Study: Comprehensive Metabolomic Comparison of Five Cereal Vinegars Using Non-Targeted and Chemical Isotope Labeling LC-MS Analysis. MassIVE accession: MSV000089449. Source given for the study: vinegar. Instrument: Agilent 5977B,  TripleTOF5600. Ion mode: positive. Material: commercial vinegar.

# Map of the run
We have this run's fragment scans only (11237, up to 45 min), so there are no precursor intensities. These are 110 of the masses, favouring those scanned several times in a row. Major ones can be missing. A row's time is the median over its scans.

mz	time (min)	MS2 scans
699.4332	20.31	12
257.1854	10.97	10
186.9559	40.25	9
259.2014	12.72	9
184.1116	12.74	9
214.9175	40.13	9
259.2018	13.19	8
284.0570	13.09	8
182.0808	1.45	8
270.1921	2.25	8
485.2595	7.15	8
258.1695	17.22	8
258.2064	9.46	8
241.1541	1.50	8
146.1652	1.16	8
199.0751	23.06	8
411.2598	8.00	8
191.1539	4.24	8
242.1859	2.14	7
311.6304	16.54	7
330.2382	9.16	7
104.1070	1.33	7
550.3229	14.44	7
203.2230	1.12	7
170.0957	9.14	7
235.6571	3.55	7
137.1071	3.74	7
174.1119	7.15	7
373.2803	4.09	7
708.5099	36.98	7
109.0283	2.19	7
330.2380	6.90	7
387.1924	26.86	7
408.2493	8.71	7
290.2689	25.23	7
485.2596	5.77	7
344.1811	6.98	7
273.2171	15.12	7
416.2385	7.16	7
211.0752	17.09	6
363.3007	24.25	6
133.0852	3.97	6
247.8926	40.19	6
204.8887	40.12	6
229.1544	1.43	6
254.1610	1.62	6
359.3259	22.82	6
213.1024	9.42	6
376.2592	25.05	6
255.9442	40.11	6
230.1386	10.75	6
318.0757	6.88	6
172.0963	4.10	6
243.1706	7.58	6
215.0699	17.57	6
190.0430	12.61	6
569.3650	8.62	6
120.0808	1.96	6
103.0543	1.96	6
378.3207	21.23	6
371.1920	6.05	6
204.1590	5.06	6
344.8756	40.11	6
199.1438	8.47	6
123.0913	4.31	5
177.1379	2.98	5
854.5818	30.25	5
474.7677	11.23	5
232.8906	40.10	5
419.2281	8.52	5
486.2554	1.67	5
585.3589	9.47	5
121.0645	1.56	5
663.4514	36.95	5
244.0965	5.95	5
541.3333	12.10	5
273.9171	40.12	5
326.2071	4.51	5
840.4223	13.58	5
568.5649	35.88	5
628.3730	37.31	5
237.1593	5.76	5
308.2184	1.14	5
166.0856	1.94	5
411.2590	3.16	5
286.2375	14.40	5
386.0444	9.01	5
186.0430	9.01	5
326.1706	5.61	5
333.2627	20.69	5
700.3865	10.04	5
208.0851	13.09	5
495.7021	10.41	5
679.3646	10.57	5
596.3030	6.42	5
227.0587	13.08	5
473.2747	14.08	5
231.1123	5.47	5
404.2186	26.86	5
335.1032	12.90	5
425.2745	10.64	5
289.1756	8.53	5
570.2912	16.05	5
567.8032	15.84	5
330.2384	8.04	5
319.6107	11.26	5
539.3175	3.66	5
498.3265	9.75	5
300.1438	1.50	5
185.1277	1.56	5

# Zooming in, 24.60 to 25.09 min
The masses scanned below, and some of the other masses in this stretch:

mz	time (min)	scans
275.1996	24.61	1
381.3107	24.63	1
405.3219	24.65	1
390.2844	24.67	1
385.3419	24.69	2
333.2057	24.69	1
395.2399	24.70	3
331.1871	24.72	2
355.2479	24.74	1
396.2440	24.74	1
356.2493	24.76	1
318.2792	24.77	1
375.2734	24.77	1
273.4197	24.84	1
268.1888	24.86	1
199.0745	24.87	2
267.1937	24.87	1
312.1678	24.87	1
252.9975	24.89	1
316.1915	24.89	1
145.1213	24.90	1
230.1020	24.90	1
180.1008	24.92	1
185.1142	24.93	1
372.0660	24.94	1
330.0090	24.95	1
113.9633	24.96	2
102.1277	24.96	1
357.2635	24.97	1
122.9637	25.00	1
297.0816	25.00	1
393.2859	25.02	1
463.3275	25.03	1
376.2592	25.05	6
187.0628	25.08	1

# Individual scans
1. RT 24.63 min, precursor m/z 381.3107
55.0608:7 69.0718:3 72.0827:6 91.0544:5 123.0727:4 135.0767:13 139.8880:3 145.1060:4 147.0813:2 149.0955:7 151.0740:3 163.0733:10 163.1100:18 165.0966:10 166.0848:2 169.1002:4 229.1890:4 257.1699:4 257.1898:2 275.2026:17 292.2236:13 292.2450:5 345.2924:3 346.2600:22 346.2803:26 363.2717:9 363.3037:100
Ion C22H41N2O3+, likely [M+H]+ of C22H40N2O3; structure open.
Peak assignments: 91.0544 = C7H7+ | 135.0767 = C4H11N2O3+ | 149.0955 = C10H13O+ | 363.3037 = C22H39N2O2+ (H2O lost)

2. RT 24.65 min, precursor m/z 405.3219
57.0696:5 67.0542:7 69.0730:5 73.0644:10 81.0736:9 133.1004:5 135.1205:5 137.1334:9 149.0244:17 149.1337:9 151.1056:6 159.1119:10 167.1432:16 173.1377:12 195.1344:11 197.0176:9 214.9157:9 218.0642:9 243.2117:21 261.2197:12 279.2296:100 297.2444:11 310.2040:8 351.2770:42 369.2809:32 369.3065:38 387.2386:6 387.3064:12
By mass alone: 149.1337 C11H17+, 137.1334 C10H17+, 67.0542 C5H7+.

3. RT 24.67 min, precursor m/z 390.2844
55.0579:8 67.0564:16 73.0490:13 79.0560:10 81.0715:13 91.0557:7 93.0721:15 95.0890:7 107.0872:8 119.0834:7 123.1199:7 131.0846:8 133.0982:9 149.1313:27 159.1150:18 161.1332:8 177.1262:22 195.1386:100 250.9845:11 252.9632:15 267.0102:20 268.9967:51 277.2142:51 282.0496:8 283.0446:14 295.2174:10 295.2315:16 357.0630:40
The ion is C20H40NO6+. This ion alone may not settle the call. Some main peaks are unassigned, so the spectrum may be mixed.

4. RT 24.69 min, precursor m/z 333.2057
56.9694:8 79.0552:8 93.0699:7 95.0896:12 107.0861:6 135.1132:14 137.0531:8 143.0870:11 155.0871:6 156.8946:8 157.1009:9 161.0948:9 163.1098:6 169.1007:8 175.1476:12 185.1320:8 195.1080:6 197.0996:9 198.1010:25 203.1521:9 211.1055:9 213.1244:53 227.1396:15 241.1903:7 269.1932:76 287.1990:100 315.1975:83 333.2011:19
Neutral losses: H2O to 315.1975. By mass alone: 157.1009 C12H13+, 107.0861 C8H11+, 93.0699 C7H9+, 79.0552 C6H7+.

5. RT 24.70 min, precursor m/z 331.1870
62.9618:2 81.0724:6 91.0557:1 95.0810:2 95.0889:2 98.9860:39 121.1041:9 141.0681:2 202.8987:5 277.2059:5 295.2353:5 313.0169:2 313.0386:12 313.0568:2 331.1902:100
Best ion formula, uncertain: C18H28NaO4+.

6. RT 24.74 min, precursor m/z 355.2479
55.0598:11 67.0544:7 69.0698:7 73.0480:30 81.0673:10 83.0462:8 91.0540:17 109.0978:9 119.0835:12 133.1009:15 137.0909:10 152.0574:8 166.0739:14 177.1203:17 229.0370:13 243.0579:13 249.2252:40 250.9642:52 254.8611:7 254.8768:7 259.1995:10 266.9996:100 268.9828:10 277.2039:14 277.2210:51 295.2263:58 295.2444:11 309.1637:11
Best ion formula, uncertain: C20H35O5+.

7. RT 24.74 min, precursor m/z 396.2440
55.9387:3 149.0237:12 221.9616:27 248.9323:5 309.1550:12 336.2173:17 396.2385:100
Best ion formula, uncertain: C20H36NaO6+. The selected precursor is its M+1 isotope peak.

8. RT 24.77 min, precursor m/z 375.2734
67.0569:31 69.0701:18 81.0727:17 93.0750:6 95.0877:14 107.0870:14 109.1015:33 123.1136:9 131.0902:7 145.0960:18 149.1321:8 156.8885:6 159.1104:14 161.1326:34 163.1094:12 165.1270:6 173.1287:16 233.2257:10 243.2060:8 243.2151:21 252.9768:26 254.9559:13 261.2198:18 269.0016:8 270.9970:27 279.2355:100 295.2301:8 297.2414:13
Best ion formula, uncertain: C20H39O6+. Some main peaks are unassigned, so the spectrum may be mixed.

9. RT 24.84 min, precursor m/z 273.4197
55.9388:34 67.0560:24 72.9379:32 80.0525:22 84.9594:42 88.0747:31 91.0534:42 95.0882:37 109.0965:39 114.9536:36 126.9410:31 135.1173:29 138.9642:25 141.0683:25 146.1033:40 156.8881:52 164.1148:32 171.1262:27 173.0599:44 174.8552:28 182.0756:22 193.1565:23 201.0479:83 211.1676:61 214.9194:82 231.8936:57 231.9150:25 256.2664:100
Unassigned.

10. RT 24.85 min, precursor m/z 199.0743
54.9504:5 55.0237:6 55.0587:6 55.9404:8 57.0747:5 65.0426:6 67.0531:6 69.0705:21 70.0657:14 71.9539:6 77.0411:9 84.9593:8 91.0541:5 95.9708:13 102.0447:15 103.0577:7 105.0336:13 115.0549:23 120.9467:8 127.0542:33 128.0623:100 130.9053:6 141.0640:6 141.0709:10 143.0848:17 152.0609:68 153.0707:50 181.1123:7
Neutral losses: CH2O2 to 153.0707. By mass alone: 127.0542 C10H7+, 115.0549 C9H7+, 70.0657 C4H8N+, 69.0705 C5H9+.

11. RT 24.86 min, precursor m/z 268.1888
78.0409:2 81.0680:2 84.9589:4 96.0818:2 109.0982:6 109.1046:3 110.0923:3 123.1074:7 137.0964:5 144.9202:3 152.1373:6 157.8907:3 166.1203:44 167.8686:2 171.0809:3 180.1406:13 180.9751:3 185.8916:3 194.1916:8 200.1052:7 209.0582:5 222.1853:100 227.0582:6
Ion C15H26NO3+, likely [M+H]+ of C15H25NO3; structure open. This scan alone may not settle the call.
Peak assignments: 137.0964 = C9H13O+ | 194.1916 = C13H24N+ (C2H2O3 lost) | 222.1853 = C14H24NO+ (CH2O2 lost)
Candidates for C15H25NO3 [M+H]+, with the chance of each: O=C(O)C1CCC2CCCCC2N1CC1CCOC1 7% | CC1(C)CC2CC(C)(CN2C(=O)CCCC(=O)O)C1 3% | something else 90%

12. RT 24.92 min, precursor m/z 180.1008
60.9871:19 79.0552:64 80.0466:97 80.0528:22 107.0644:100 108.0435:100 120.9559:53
Best ion formula, uncertain: C10H14NO2+.

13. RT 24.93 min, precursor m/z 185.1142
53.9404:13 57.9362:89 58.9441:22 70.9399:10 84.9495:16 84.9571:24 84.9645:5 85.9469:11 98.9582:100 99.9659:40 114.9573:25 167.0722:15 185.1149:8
Reads as inorganic or metal-containing ion.

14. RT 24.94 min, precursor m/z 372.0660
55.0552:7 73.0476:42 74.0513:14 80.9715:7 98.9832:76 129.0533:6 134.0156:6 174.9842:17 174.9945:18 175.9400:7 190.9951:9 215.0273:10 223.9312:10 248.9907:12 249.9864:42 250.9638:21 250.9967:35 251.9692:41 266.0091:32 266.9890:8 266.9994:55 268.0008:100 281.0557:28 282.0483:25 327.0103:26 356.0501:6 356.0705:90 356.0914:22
Neutral losses: C2H7N to 327.0103. By mass alone: 55.0552 C4H7+.

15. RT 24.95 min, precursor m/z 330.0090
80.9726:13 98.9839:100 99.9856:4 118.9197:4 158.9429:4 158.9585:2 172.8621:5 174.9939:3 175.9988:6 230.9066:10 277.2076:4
Reads as inorganic or metal-containing ion.

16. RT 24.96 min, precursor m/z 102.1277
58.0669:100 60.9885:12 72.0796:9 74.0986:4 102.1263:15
Best ion formula, uncertain: C6H16N+. The call may need more than this one scan. Some main peaks are unassigned, so the spectrum may be mixed.

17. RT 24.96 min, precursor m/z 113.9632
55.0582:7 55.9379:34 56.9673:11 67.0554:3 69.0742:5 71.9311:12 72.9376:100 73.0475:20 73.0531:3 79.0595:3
Reads as inorganic or metal-containing ion.

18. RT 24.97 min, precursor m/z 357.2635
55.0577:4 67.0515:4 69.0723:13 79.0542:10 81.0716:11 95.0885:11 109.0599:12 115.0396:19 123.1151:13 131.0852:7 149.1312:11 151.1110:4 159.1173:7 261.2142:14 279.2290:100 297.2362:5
Best ion formula, uncertain: C20H37O5+. Some main peaks are unassigned, so the spectrum may be mixed.

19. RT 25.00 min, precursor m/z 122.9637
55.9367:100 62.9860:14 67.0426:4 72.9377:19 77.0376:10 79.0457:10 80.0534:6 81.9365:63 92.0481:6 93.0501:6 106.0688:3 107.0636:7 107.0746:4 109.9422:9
Reads as inorganic or metal-containing ion.

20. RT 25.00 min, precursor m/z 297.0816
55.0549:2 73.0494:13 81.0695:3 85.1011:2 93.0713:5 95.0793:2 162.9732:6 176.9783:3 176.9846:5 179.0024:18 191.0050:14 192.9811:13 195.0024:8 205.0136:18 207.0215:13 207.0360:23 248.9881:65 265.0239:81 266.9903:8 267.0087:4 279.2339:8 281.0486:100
Reads as siloxane background ion.

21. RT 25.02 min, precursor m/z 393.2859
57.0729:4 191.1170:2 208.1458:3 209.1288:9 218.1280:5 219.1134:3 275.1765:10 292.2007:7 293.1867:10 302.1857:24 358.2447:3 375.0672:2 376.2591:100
[M+NH4]+ of C21H33N3O3; best candidate, uncertain: CC(C)(C)C(=O)Nc1cc(NC(=O)C(C)(C)C)cc(NC(=O)C(C)(C)C)c1. Likely class: Benzene and substituted derivatives.
Peak assignments: 209.1288 = C11H17N2O2+ | 218.1280 = C12H16N3O+ | 275.1765 = C16H23N2O2+ | 292.2007 = C16H26N3O2+ | 293.1867 = C16H25N2O3+ | 376.2591 = C21H34N3O3+ (NH3 lost)
Candidates for C21H33N3O3 [M+NH4]+, with the chance of each: CC(C)(C)C(=O)Nc1cc(NC(=O)C(C)(C)C)cc(NC(=O)C(C)(C)C)c1 64% | N-[3,5-bis(2-methylbutanoylamino)phenyl]-2-methylbutanamide, CCC(C)C(=O)Nc1cc(NC(=O)C(C)CC)cc(NC(=O)C(C)CC)c1 5% | something else 31%

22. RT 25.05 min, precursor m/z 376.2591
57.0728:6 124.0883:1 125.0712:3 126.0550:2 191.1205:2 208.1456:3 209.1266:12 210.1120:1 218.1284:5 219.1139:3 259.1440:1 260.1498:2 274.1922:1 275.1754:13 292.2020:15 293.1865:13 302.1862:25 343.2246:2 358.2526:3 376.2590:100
Comes out with scan 21, and together they fit one molecule, C21H33N3O3, as [M+NH4]+ there and [M+H]+ here. [M+H]+ of C21H33N3O3; best candidate, uncertain: CC(C)(C)C(=O)Nc1cc(NC(=O)C(C)(C)C)cc(NC(=O)C(C)(C)C)c1. Likely class: Benzene and substituted derivatives.
Peak assignments: 125.0712 = C6H9N2O+ | 126.0550 = C6H8NO2+ | 208.1456 = C11H18N3O+ | 210.1120 = C11H16NO3+ | 218.1284 = C12H16N3O+ | 219.1139 = C12H15N2O2+ | 275.1754 = C16H23N2O2+ | 292.2020 = C16H26N3O2+ (C5H8O lost) | 293.1865 = C16H25N2O3+ (C5H9N lost) | 302.1862 = C17H24N3O2+ (C4H10O lost) | 376.2590 = precursor
Candidates for C21H33N3O3 [M+H]+, with the chance of each: CC(C)(C)C(=O)Nc1cc(NC(=O)C(C)(C)C)cc(NC(=O)C(C)(C)C)c1 69% | something else 31%

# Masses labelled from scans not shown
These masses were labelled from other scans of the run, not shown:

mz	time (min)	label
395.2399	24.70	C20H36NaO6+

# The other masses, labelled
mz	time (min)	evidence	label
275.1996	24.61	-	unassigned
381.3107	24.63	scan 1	probably C22H40N2O3 [M+H]+
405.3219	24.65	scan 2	unassigned
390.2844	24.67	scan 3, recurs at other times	probably C20H40NO6+ (the spectrum may be mixed) (perhaps background, or a peak's tail)
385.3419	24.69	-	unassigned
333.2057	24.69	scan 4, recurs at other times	unassigned (perhaps background, or a peak's tail)
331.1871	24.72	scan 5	tentatively C18H28NaO4+
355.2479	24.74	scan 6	tentatively C20H35O5+
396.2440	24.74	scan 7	perhaps an isotope peak of C20H36NaO6+
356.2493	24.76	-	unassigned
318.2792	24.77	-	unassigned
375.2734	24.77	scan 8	tentatively C20H39O6+ (the spectrum may be mixed)
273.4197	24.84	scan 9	unassigned
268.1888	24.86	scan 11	probably C15H25NO3 [M+H]+
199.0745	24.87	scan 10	unassigned
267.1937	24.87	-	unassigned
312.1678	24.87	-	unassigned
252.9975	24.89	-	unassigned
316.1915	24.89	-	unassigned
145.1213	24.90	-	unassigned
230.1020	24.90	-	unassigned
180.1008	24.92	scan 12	tentatively C10H14NO2+
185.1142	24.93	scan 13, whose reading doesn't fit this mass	unassigned
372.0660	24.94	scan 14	unassigned
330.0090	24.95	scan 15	probably an inorganic or metal-containing ion
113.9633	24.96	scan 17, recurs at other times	probably an inorganic or metal-containing ion (perhaps background, or a peak's tail)
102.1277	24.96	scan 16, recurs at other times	tentatively C6H16N+ (the spectrum may be mixed) (perhaps background, or a peak's tail)
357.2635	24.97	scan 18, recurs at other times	tentatively C20H37O5+ (the spectrum may be mixed) (perhaps background, or a peak's tail)
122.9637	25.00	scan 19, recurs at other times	probably an inorganic or metal-containing ion (perhaps background, or a peak's tail)
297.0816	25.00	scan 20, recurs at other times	probably a siloxane background ion (perhaps background, or a peak's tail)
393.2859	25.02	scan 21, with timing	probably [M+NH4]+ of the molecule that gives 376.2592 (C21H33N3O3), usually a lab contaminant
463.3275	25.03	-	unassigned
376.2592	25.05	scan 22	tentatively CC(C)(C)C(=O)Nc1cc(NC(=O)C(C)(C)C)cc(NC(=O)C(C)(C)C)c1, C21H33N3O3 [M+H]+, usually a lab contaminant
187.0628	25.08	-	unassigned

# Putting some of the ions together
- At 25.05 min, 2 masses probably come from one molecule, tentatively CC(C)(C)C(=O)Nc1cc(NC(=O)C(C)(C)C)cc(NC(=O)C(C)(C)C)c1 (C21H33N3O3), usually a lab contaminant: 376.2592 [M+H]+ and 393.2859 [M+NH4]+.